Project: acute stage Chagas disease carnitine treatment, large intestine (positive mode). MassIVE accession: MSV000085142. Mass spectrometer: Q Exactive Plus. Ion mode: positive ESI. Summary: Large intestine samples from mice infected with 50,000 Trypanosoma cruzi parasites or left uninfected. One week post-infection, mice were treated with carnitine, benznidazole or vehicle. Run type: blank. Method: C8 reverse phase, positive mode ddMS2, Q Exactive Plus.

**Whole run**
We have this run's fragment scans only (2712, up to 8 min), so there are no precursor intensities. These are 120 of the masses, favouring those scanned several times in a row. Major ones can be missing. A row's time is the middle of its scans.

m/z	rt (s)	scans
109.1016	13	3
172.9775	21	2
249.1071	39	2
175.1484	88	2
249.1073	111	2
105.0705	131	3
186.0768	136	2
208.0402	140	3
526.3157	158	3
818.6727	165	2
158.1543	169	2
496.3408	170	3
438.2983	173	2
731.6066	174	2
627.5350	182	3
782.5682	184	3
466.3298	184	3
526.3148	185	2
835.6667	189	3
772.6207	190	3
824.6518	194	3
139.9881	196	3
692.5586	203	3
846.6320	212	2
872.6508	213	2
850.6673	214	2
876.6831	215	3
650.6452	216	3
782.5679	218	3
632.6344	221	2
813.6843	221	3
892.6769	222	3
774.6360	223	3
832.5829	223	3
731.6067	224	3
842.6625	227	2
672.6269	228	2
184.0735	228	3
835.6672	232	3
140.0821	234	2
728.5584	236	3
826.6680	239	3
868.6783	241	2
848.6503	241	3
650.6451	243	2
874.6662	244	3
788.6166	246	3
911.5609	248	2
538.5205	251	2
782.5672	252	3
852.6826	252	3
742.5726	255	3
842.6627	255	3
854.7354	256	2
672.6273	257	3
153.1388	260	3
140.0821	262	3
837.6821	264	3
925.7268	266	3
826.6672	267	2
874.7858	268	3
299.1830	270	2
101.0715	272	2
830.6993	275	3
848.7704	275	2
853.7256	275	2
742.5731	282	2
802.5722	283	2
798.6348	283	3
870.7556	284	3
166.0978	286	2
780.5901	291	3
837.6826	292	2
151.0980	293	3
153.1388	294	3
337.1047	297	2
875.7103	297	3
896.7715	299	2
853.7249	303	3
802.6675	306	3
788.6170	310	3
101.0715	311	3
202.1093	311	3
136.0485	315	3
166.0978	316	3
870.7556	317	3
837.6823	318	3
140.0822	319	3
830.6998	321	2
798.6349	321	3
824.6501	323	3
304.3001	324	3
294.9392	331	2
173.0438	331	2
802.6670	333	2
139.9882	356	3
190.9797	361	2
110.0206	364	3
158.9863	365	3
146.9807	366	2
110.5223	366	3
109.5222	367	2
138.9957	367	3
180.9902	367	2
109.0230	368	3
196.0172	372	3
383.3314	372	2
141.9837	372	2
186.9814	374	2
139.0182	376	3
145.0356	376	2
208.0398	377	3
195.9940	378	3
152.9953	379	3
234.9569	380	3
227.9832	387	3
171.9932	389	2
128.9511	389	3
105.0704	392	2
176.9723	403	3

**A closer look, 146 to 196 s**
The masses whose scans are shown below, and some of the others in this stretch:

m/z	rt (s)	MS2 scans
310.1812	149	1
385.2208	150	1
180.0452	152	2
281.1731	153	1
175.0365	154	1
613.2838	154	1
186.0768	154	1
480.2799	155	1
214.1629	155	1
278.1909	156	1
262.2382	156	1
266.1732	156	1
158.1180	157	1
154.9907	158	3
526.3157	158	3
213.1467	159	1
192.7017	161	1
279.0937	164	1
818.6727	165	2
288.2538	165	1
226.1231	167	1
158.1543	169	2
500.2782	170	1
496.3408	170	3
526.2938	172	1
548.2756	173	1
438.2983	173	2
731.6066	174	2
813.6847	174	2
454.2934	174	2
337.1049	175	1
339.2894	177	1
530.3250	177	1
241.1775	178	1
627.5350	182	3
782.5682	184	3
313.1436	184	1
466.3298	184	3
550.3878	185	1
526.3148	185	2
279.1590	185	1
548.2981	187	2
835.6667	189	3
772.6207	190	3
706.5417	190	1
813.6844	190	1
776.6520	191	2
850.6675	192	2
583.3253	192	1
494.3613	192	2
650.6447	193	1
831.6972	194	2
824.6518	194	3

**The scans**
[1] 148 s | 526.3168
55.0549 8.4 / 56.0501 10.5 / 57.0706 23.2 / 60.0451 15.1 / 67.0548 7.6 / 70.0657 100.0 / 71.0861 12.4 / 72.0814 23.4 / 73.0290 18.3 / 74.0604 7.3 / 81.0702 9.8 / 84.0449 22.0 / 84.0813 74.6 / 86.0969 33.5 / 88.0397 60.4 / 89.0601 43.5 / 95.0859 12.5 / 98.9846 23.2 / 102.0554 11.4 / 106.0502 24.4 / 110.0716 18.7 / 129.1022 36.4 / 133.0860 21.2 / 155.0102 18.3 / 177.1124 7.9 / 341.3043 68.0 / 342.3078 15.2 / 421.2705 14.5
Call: Likely the lipid LPS 18:0 (C24H48NO9P, [M+H]+). Confidence 0.86.
Peaks:
55.0549 = C4H7+
56.0501 = C3H6N+
57.0706 = C4H9+
60.0451 = C2H6NO+
67.0548 = C5H7+
70.0657 = C4H8N+
71.0861 = C5H11+
72.0814 = C4H10N+
73.0290 = C3H5O2+
74.0604 = C3H8NO+
81.0702 = C6H9+
84.0449 = C4H6NO+
84.0813 = C5H10N+
86.0969 = C5H12N+
88.0397 = C3H6NO2+
89.0601 = C4H9O2+
95.0859 = C7H11+
98.9846 = H4O4P+
102.0554 = C4H8NO2+
106.0502 = C3H8NO3+
133.0860 = C6H13O3+
155.0102 = C3H8O5P+
177.1124 = C8H17O4+

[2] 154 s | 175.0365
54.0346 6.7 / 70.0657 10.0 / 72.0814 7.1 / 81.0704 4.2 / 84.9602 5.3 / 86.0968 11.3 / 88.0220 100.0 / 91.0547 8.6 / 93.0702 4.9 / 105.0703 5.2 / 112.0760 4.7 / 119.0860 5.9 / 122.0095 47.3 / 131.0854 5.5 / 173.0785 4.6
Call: Tentative composition C6H11N2S2+. This spectrum alone may not be enough to confirm it. Confidence 0.66.
Peaks:
54.0346 = C3H4N+
70.0657 = C4H8N+
72.0814 = C4H10N+
81.0704 = C6H9+ loss of H2N2S2
88.0220 = C3H6NS+ loss of C3H5NS
122.0095 = C3H8NS2+ loss of C3H3N

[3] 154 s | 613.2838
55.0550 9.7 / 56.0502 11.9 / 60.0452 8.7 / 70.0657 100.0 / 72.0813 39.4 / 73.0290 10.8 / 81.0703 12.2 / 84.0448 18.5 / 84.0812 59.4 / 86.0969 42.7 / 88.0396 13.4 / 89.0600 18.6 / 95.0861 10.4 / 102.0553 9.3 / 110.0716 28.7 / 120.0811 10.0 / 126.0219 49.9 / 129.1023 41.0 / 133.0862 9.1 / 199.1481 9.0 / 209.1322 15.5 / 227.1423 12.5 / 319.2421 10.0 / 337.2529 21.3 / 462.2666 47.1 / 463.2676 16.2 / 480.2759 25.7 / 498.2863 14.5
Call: [M+NH4]+ of C26H45NO10S2; a weak lead is 3-Sulfocholyltaurine, CC(CCC(=O)NCCS(=O)(=O)O)C1CCC2C3C(O)CC4CC(OS(=O)(=O)O)CCC4(C)C3CC(O)C12C or something close to it. Confidence 0.52. Class: Steroids and steroid derivatives. This scan alone may not settle the call.
Chance of each structure for C26H45NO10S2 [M+NH4]+:
3-Sulfocholyltaurine, CC(CCC(=O)NCCS(=O)(=O)O)C1CCC2C3C(O)CC4CC(OS(=O)(=O)O)CCC4(C)C3CC(O)C12C 13%
CC(CCC(=O)NCCS(=O)(=O)O)C1CCC2C3C(OS(=O)(=O)O)CC4CC(O)CCC4(C)C3CC(O)C12C 6%
CC(CCC(=O)NCCS(=O)(=O)O)C1CCC2C3C(OS(=O)(=O)O)C(O)C4CC(O)CCC4(C)C3CCC12C 4%
none of these 77%
Peaks:
55.0550 = C4H7+
56.0502 = C3H6N+
60.0452 = C2H6NO+
70.0657 = C4H8N+
72.0813 = C4H10N+
73.0290 = C3H5O2+
81.0703 = C6H9+
84.0448 = C4H6NO+
84.0812 = C5H10N+
86.0969 = C5H12N+
88.0396 = C3H6NO2+
89.0600 = C4H9O2+
95.0861 = C7H11+
102.0553 = C4H8NO2+
120.0811 = C8H10N+
126.0219 = C2H8NO3S+
129.1023 = C6H13N2O+
133.0862 = C6H13O3+
199.1481 = C15H19+

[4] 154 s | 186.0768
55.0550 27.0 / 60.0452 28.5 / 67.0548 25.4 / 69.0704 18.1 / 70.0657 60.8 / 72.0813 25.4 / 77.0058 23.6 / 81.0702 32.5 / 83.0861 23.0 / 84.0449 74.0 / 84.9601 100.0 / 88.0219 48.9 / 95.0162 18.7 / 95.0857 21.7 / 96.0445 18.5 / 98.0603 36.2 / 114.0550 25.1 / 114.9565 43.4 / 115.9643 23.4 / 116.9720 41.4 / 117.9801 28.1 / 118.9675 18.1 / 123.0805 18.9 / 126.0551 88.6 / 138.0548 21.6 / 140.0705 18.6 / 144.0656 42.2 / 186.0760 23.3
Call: C8H12NO4+; most likely C8H11NO4 as [M+H]+. No structure assigned. Confidence 0.73.
Peaks:
55.0550 = C4H7+
60.0452 = C2H6NO+
67.0548 = C5H7+
69.0704 = C5H9+
70.0657 = C4H8N+
72.0813 = C4H10N+
81.0702 = C6H9+
83.0861 = C6H11+
84.0449 = C4H6NO+
95.0857 = C7H11+ loss of CHNO4
96.0445 = C5H6NO+ loss of C3H6O3
98.0603 = C5H8NO+ loss of C3H4O3
114.0550 = C5H8NO2+ loss of C3H4O2
126.0551 = C6H8NO2+ loss of C2H4O2
138.0548 = C7H8NO2+ loss of CH4O2
140.0705 = C7H10NO2+ loss of CH2O2
144.0656 = C6H10NO3+ loss of C2H2O
186.0760 = precursor

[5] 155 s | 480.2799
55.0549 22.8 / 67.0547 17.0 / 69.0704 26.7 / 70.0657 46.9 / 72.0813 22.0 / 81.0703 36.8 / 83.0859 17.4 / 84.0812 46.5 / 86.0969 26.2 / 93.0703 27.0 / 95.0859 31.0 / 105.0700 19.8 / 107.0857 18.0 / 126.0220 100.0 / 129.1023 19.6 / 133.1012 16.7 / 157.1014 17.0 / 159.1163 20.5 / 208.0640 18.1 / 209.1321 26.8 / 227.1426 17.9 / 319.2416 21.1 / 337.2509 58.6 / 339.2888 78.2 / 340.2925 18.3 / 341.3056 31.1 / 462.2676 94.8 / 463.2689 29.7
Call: Tentative composition C26H42NO5S+. Confidence 0.85. Class: Steroids and steroid derivatives.
Peaks:
55.0549 = C4H7+
67.0547 = C5H7+
69.0704 = C5H9+
70.0657 = C4H8N+
72.0813 = C4H10N+
81.0703 = C6H9+
83.0859 = C6H11+
84.0812 = C5H10N+
86.0969 = C5H12N+
93.0703 = C7H9+
95.0859 = C7H11+
105.0700 = C8H9+
107.0857 = C8H11+
126.0220 = C2H8NO3S+
133.1012 = C10H13+
157.1014 = C12H13+
159.1163 = C12H15+
208.0640 = C7H14NO4S+
209.1321 = C16H17+
462.2676 = C26H40NO4S+ loss of H2O

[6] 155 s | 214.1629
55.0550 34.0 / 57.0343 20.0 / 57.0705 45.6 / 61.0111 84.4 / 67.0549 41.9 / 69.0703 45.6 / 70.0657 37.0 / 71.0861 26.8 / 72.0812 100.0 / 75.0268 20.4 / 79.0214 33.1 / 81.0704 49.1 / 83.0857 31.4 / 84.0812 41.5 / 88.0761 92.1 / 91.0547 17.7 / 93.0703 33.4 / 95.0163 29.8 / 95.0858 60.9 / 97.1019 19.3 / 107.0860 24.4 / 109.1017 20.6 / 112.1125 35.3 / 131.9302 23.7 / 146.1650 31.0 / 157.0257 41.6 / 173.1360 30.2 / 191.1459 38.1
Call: Tentative composition C12H24NS+. This scan alone may not settle the call. Confidence 0.79.
Peaks:
55.0550 = C4H7+
57.0705 = C4H9+
61.0111 = C2H5S+
67.0549 = C5H7+
69.0703 = C5H9+
70.0657 = C4H8N+
71.0861 = C5H11+
72.0812 = C4H10N+
75.0268 = C3H7S+
81.0704 = C6H9+
83.0857 = C6H11+
84.0812 = C5H10N+
91.0547 = C7H7+
93.0703 = C7H9+
95.0858 = C7H11+
97.1019 = C7H13+
107.0860 = C8H11+
109.1017 = C8H13+
112.1125 = C7H14N+
173.1360 = C10H21S+ loss of C2H3N

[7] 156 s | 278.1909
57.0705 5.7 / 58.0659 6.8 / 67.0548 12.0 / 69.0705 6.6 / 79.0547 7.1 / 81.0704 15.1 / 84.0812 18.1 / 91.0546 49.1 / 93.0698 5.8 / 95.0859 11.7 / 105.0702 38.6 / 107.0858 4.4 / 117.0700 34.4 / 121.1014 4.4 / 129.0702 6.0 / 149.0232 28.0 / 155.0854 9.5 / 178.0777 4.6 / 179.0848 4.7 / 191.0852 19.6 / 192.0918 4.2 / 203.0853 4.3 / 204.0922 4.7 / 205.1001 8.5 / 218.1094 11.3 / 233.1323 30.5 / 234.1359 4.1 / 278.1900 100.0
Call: Ion formula C20H24N+; adduct and structure open. Confidence 1.00. Class: Dibenzocycloheptenes.
Peaks:
57.0705 = C4H9+
58.0659 = C3H8N+
67.0548 = C5H7+
69.0705 = C5H9+
79.0547 = C6H7+
81.0704 = C6H9+
84.0812 = C5H10N+
91.0546 = C7H7+
93.0698 = C7H9+
95.0859 = C7H11+
105.0702 = C8H9+
107.0858 = C8H11+
117.0700 = C9H9+
129.0702 = C10H9+
155.0854 = C12H11+
191.0852 = C15H11+ loss of C5H13N
218.1094 = C17H14+•
233.1323 = C18H17+ loss of C2H7N
278.1900 = precursor

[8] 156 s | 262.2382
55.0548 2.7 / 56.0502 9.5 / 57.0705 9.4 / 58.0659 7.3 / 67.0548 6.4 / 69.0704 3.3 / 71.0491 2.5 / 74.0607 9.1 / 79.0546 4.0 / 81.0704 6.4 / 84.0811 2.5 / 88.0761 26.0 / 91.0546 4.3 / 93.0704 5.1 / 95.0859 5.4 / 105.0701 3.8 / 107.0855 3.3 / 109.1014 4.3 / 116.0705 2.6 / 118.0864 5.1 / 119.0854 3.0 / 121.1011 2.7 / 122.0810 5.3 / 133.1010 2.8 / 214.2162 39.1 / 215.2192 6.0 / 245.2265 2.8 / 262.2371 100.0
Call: By mass alone: 122.0810 C4H12NO3+, 118.0864 C5H12NO2+, 88.0761 C4H10NO+, 74.0607 C3H8NO+, 57.0705 C4H9+, 56.0502 C3H6N+, 55.0548 C4H7+.

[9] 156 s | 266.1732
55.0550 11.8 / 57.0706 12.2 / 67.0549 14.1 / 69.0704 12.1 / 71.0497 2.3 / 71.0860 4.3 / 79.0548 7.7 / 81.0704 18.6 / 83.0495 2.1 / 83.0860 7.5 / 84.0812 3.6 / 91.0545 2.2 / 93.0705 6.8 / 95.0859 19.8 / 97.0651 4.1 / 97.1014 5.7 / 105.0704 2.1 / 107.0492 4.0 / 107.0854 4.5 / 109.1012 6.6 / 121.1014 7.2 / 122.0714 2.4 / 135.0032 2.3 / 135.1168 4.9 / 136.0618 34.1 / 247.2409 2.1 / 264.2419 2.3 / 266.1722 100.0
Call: Ion formula C13H25NNaO3+; adduct and structure open. This ion alone may not settle the call. Confidence 0.97.
Peaks:
55.0550 = C4H7+
57.0706 = C4H9+
67.0549 = C5H7+
69.0704 = C5H9+
71.0497 = C4H7O+
71.0860 = C5H11+
79.0548 = C6H7+
81.0704 = C6H9+
83.0495 = C5H7O+
83.0860 = C6H11+
84.0812 = C5H10N+
91.0545 = C7H7+
93.0705 = C7H9+
95.0859 = C7H11+
97.0651 = C6H9O+
97.1014 = C7H13+
105.0704 = C8H9+
107.0492 = C7H7O+
107.0854 = C8H11+
109.1012 = C8H13+
135.1168 = C10H15+
266.1722 = precursor

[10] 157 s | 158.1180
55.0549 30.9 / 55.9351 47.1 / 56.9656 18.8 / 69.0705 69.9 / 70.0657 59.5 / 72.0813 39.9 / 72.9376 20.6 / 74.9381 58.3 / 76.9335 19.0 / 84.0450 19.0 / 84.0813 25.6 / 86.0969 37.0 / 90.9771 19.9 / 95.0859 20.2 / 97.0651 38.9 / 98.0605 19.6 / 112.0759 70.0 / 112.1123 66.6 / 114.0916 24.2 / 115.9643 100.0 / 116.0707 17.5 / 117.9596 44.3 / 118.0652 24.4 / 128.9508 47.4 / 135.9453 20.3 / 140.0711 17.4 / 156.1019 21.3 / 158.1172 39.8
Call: C8H16NO2+; most likely C8H15NO2 as [M+H]+. No structure assigned. Confidence 0.90. Class: Carboxylic acids and derivatives.
Peaks:
55.0549 = C4H7+
69.0705 = C5H9+ loss of C3H7NO2
70.0657 = C4H8N+ loss of C4H8O2
72.0813 = C4H10N+ loss of C4H6O2
84.0450 = C4H6NO+ loss of C4H10O
84.0813 = C5H10N+ loss of C3H6O2
86.0969 = C5H12N+ loss of C3H4O2
95.0859 = C7H11+ loss of CH5NO2
97.0651 = C6H9O+ loss of C2H7NO
98.0605 = C5H8NO+ loss of C3H8O
112.0759 = C6H10NO+ loss of C2H6O
112.1123 = C7H14N+ loss of CH2O2
114.0916 = C6H12NO+ loss of C2H4O
116.0707 = C5H10NO2+ loss of C3H6
158.1172 = precursor

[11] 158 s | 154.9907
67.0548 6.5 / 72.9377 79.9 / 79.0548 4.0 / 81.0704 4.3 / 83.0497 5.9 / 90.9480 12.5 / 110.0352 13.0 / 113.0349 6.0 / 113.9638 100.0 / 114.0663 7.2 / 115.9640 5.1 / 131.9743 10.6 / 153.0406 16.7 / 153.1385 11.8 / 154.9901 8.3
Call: Probably not a sample metabolite as such: iron adduct ion, FeC4H7N2O+. Confidence 0.94.

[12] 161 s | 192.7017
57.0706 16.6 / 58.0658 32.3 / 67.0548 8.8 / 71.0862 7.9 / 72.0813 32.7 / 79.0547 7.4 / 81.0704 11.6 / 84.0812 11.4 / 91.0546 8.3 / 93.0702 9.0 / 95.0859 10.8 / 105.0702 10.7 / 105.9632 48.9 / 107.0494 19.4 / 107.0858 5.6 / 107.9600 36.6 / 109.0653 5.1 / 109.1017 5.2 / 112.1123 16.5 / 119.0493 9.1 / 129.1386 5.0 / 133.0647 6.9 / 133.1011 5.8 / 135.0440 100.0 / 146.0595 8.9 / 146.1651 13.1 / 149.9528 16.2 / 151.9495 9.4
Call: Unknown.

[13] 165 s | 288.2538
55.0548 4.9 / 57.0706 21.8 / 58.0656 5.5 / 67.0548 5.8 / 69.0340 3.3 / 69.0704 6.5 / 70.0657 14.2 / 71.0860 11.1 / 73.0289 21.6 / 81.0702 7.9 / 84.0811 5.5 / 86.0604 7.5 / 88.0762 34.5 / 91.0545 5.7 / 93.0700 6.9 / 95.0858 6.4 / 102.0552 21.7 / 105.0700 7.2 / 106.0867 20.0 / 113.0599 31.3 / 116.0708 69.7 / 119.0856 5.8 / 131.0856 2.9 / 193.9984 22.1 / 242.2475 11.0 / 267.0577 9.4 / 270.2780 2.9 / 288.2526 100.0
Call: C16H34NO3+; most likely C16H33NO3 as [M+H]+. No structure assigned. Confidence 0.83.
Chance of each structure for C16H33NO3 [M+H]+:
2-(dodecylamino)-3-hydroxybutanoic acid, CCCCCCCCCCCCNC(C(=O)O)C(C)O 30%
CCCCCCCCCCCCCNC(CO)C(=O)O 7%
none of these 63%
Peaks:
55.0548 = C4H7+
57.0706 = C4H9+
58.0656 = C3H8N+
67.0548 = C5H7+
69.0340 = C4H5O+
69.0704 = C5H9+
70.0657 = C4H8N+
71.0860 = C5H11+
73.0289 = C3H5O2+
81.0702 = C6H9+
84.0811 = C5H10N+
86.0604 = C4H8NO+
88.0762 = C4H10NO+
91.0545 = C7H7+
93.0700 = C7H9+
95.0858 = C7H11+
102.0552 = C4H8NO2+
105.0700 = C8H9+
106.0867 = C4H12NO2+
113.0599 = C6H9O2+
116.0708 = C5H10NO2+
119.0856 = C9H11+
131.0856 = C10H11+
288.2526 = precursor

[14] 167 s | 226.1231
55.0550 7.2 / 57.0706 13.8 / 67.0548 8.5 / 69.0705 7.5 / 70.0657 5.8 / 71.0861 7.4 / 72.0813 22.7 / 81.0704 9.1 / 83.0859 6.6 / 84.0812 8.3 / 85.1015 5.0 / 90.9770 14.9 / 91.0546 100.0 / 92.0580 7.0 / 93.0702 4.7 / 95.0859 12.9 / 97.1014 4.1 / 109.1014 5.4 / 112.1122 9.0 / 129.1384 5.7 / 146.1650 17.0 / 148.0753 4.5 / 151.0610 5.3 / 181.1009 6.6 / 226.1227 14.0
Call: C15H16NO+; most likely C15H15NO as [M+H]+. No structure assigned. Confidence 0.91.
Peaks:
55.0550 = C4H7+
57.0706 = C4H9+
67.0548 = C5H7+
69.0705 = C5H9+
70.0657 = C4H8N+
71.0861 = C5H11+
72.0813 = C4H10N+
81.0704 = C6H9+
83.0859 = C6H11+
84.0812 = C5H10N+
91.0546 = C7H7+
93.0702 = C7H9+
95.0859 = C7H11+
148.0753 = C9H10NO+ loss of C6H6
181.1009 = C14H13+ loss of CH3NO
226.1227 = precursor

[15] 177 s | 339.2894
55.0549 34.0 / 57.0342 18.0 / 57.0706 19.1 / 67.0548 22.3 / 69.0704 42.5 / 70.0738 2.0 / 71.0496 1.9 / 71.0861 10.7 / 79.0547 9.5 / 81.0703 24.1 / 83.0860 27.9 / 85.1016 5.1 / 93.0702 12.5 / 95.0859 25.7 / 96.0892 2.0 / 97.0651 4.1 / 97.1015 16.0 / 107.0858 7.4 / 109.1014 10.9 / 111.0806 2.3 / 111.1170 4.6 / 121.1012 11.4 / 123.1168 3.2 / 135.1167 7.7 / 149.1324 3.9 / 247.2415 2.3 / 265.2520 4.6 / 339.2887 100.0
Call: C21H39O3+; most likely C21H40O4 as [M+H-H2O]+. No structure assigned. Confidence 0.95. Class: Glycerolipids.
Peaks:
55.0549 = C4H7+
57.0342 = C3H5O+
57.0706 = C4H9+
67.0548 = C5H7+
69.0704 = C5H9+
71.0496 = C4H7O+
71.0861 = C5H11+
79.0547 = C6H7+
81.0703 = C6H9+
83.0860 = C6H11+
85.1016 = C6H13+
93.0702 = C7H9+
95.0859 = C7H11+
97.0651 = C6H9O+
97.1015 = C7H13+
107.0858 = C8H11+
109.1014 = C8H13+
111.0806 = C7H11O+
111.1170 = C8H15+
123.1168 = C9H15+
135.1167 = C10H15+
149.1324 = C11H17+
339.2887 = precursor

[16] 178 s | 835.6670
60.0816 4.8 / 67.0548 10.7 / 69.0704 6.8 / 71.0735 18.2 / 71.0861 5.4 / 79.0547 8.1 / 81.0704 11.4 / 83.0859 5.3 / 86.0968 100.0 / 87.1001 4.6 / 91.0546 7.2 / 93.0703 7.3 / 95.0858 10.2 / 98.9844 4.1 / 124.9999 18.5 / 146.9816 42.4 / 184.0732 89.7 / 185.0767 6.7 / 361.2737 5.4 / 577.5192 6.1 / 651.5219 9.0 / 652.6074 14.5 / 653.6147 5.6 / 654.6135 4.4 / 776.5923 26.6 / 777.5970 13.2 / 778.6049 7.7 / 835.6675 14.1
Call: C47H93N2NaO6P+; most likely C47H93N2O6P as [M+Na]+. No structure assigned. Confidence 0.90. Class: Sphingolipids.
Peaks:
60.0816 = C3H10N+
67.0548 = C5H7+
69.0704 = C5H9+
71.0861 = C5H11+
79.0547 = C6H7+
81.0704 = C6H9+
83.0859 = C6H11+
86.0968 = C5H12N+
91.0546 = C7H7+
93.0703 = C7H9+
95.0858 = C7H11+
146.9816 = C2H5NaO4P+
361.2737 = C23H37O3+
776.5923 = C44H84NNaO6P+ loss of C3H9N
835.6675 = precursor

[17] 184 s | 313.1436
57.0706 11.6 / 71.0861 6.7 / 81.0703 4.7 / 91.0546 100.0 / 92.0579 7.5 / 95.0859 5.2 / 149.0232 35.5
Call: [M+H]+ of C19H20O4: Benzyl butyl phthalate, CCCCOC(=O)c1ccccc1C(=O)OCc1ccccc1, or an isomer much like it. Confidence 0.91. Class: Benzene and substituted derivatives.
Peaks:
57.0706 = C4H9+
71.0861 = C5H11+
81.0703 = C6H9+
91.0546 = C7H7+
95.0859 = C7H11+
149.0232 = C8H5O3+

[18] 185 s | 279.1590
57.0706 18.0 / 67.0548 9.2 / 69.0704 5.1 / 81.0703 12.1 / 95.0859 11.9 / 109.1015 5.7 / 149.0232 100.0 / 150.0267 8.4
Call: C16H22O4, [M+H]+: Dibutyl phthalate or an isomer (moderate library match). CCCCOC(=O)c1ccccc1C(=O)OCCCC. Class: Benzene and substituted derivatives.
Peaks:
57.0706 = C4H9+
67.0548 = C5H7+
69.0704 = C5H9+
81.0703 = C6H9+
95.0859 = C7H11+
109.1015 = C8H13+
149.0232 = C8H5O3+

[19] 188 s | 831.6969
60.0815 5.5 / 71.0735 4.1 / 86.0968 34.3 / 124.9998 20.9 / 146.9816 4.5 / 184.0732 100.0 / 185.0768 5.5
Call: Ion formula C47H96N2O7P+; adduct and structure open. This ion alone may not settle the call. Confidence 0.93.
Peaks:
60.0815 = C3H10N+
86.0968 = C5H12N+
124.9998 = C2H6O4P+
184.0732 = C5H15NO4P+

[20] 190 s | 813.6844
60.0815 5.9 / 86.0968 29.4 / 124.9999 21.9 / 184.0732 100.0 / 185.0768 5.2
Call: This mass peaks at the same time as that of scan 16, and together they fit one molecule, C47H93N2O6P, as [M+Na]+ there and [M+H]+ here. [M+H]+ of SM 42:2;O2, C47H93N2O6P (rule-based lipid annotation).
Peaks:
60.0815 = C3H10N+
86.0968 = C5H12N+
124.9999 = C2H6O4P+
184.0732 = C5H15NO4P+

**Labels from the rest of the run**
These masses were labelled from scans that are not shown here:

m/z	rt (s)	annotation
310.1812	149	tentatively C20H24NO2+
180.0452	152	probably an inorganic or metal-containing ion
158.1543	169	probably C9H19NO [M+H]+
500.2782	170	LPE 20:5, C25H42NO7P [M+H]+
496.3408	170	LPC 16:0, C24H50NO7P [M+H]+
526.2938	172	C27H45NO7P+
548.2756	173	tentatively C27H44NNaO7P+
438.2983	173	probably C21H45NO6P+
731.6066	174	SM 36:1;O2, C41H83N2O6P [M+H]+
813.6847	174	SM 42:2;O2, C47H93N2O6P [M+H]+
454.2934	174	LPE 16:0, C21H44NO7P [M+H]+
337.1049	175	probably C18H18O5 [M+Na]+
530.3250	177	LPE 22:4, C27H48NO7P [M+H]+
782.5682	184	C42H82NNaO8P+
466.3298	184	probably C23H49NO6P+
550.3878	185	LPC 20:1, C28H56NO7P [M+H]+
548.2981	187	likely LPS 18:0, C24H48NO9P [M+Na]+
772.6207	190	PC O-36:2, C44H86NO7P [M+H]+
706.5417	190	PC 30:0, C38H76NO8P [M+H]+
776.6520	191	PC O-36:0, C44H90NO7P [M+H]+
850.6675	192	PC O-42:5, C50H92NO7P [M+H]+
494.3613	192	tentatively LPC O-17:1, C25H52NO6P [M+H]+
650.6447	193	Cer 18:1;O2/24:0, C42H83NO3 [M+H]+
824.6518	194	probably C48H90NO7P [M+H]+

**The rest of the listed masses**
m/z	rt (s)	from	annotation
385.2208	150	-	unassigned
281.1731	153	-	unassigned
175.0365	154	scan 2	tentatively C6H11N2S2+
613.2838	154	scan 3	tentatively 3-Sulfocholyltaurine or an isomer, C26H45NO10S2 [M+NH4]+
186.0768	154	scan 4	probably C8H11NO4 [M+H]+
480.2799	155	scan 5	tentatively C26H42NO5S+
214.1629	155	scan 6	tentatively C12H24NS+
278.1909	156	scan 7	C20H24N+
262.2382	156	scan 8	unassigned
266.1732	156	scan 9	probably C13H25NNaO3+
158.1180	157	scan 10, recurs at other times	probably C8H15NO2 [M+H]+ (perhaps background, or a peak's tail)
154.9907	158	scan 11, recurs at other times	probably an iron adduct ion (perhaps background, or a peak's tail)
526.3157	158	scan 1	likely LPS 18:0, C24H48NO9P [M+H]+
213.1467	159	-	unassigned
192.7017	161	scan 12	unassigned
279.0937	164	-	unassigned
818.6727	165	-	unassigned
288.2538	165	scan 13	probably C16H33NO3 [M+H]+
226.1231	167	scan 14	probably C15H15NO [M+H]+
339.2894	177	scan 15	probably C21H40O4 [M+H-H2O]+
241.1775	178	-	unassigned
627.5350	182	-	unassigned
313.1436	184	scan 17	Benzyl butyl phthalate or an isomer, C19H20O4 [M+H]+, usually a lab contaminant
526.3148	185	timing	probably [M+H]+ of the molecule that gives 548.2981 (likely LPS 18:0)
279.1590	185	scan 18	tentatively Dibutyl phthalate or an isomer, C16H22O4 [M+H]+, usually a lab contaminant
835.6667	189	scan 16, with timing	probably [M+Na]+ of the molecule that gives 813.6844 (SM 42:2;O2)
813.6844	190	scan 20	SM 42:2;O2, C47H93N2O6P [M+H]+
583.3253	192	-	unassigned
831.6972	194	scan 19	probably C47H96N2O7P+

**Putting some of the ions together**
- At 187 s, 2 masses probably come from one molecule, likely LPS 18:0 (C24H48NO9P): 548.2981 [M+Na]+ and 526.3148 [M+H]+.
- At 190 s, 2 masses probably come from one molecule, SM 42:2;O2 (C47H93N2O6P): 813.6844 [M+H]+ and 835.6667 [M+Na]+.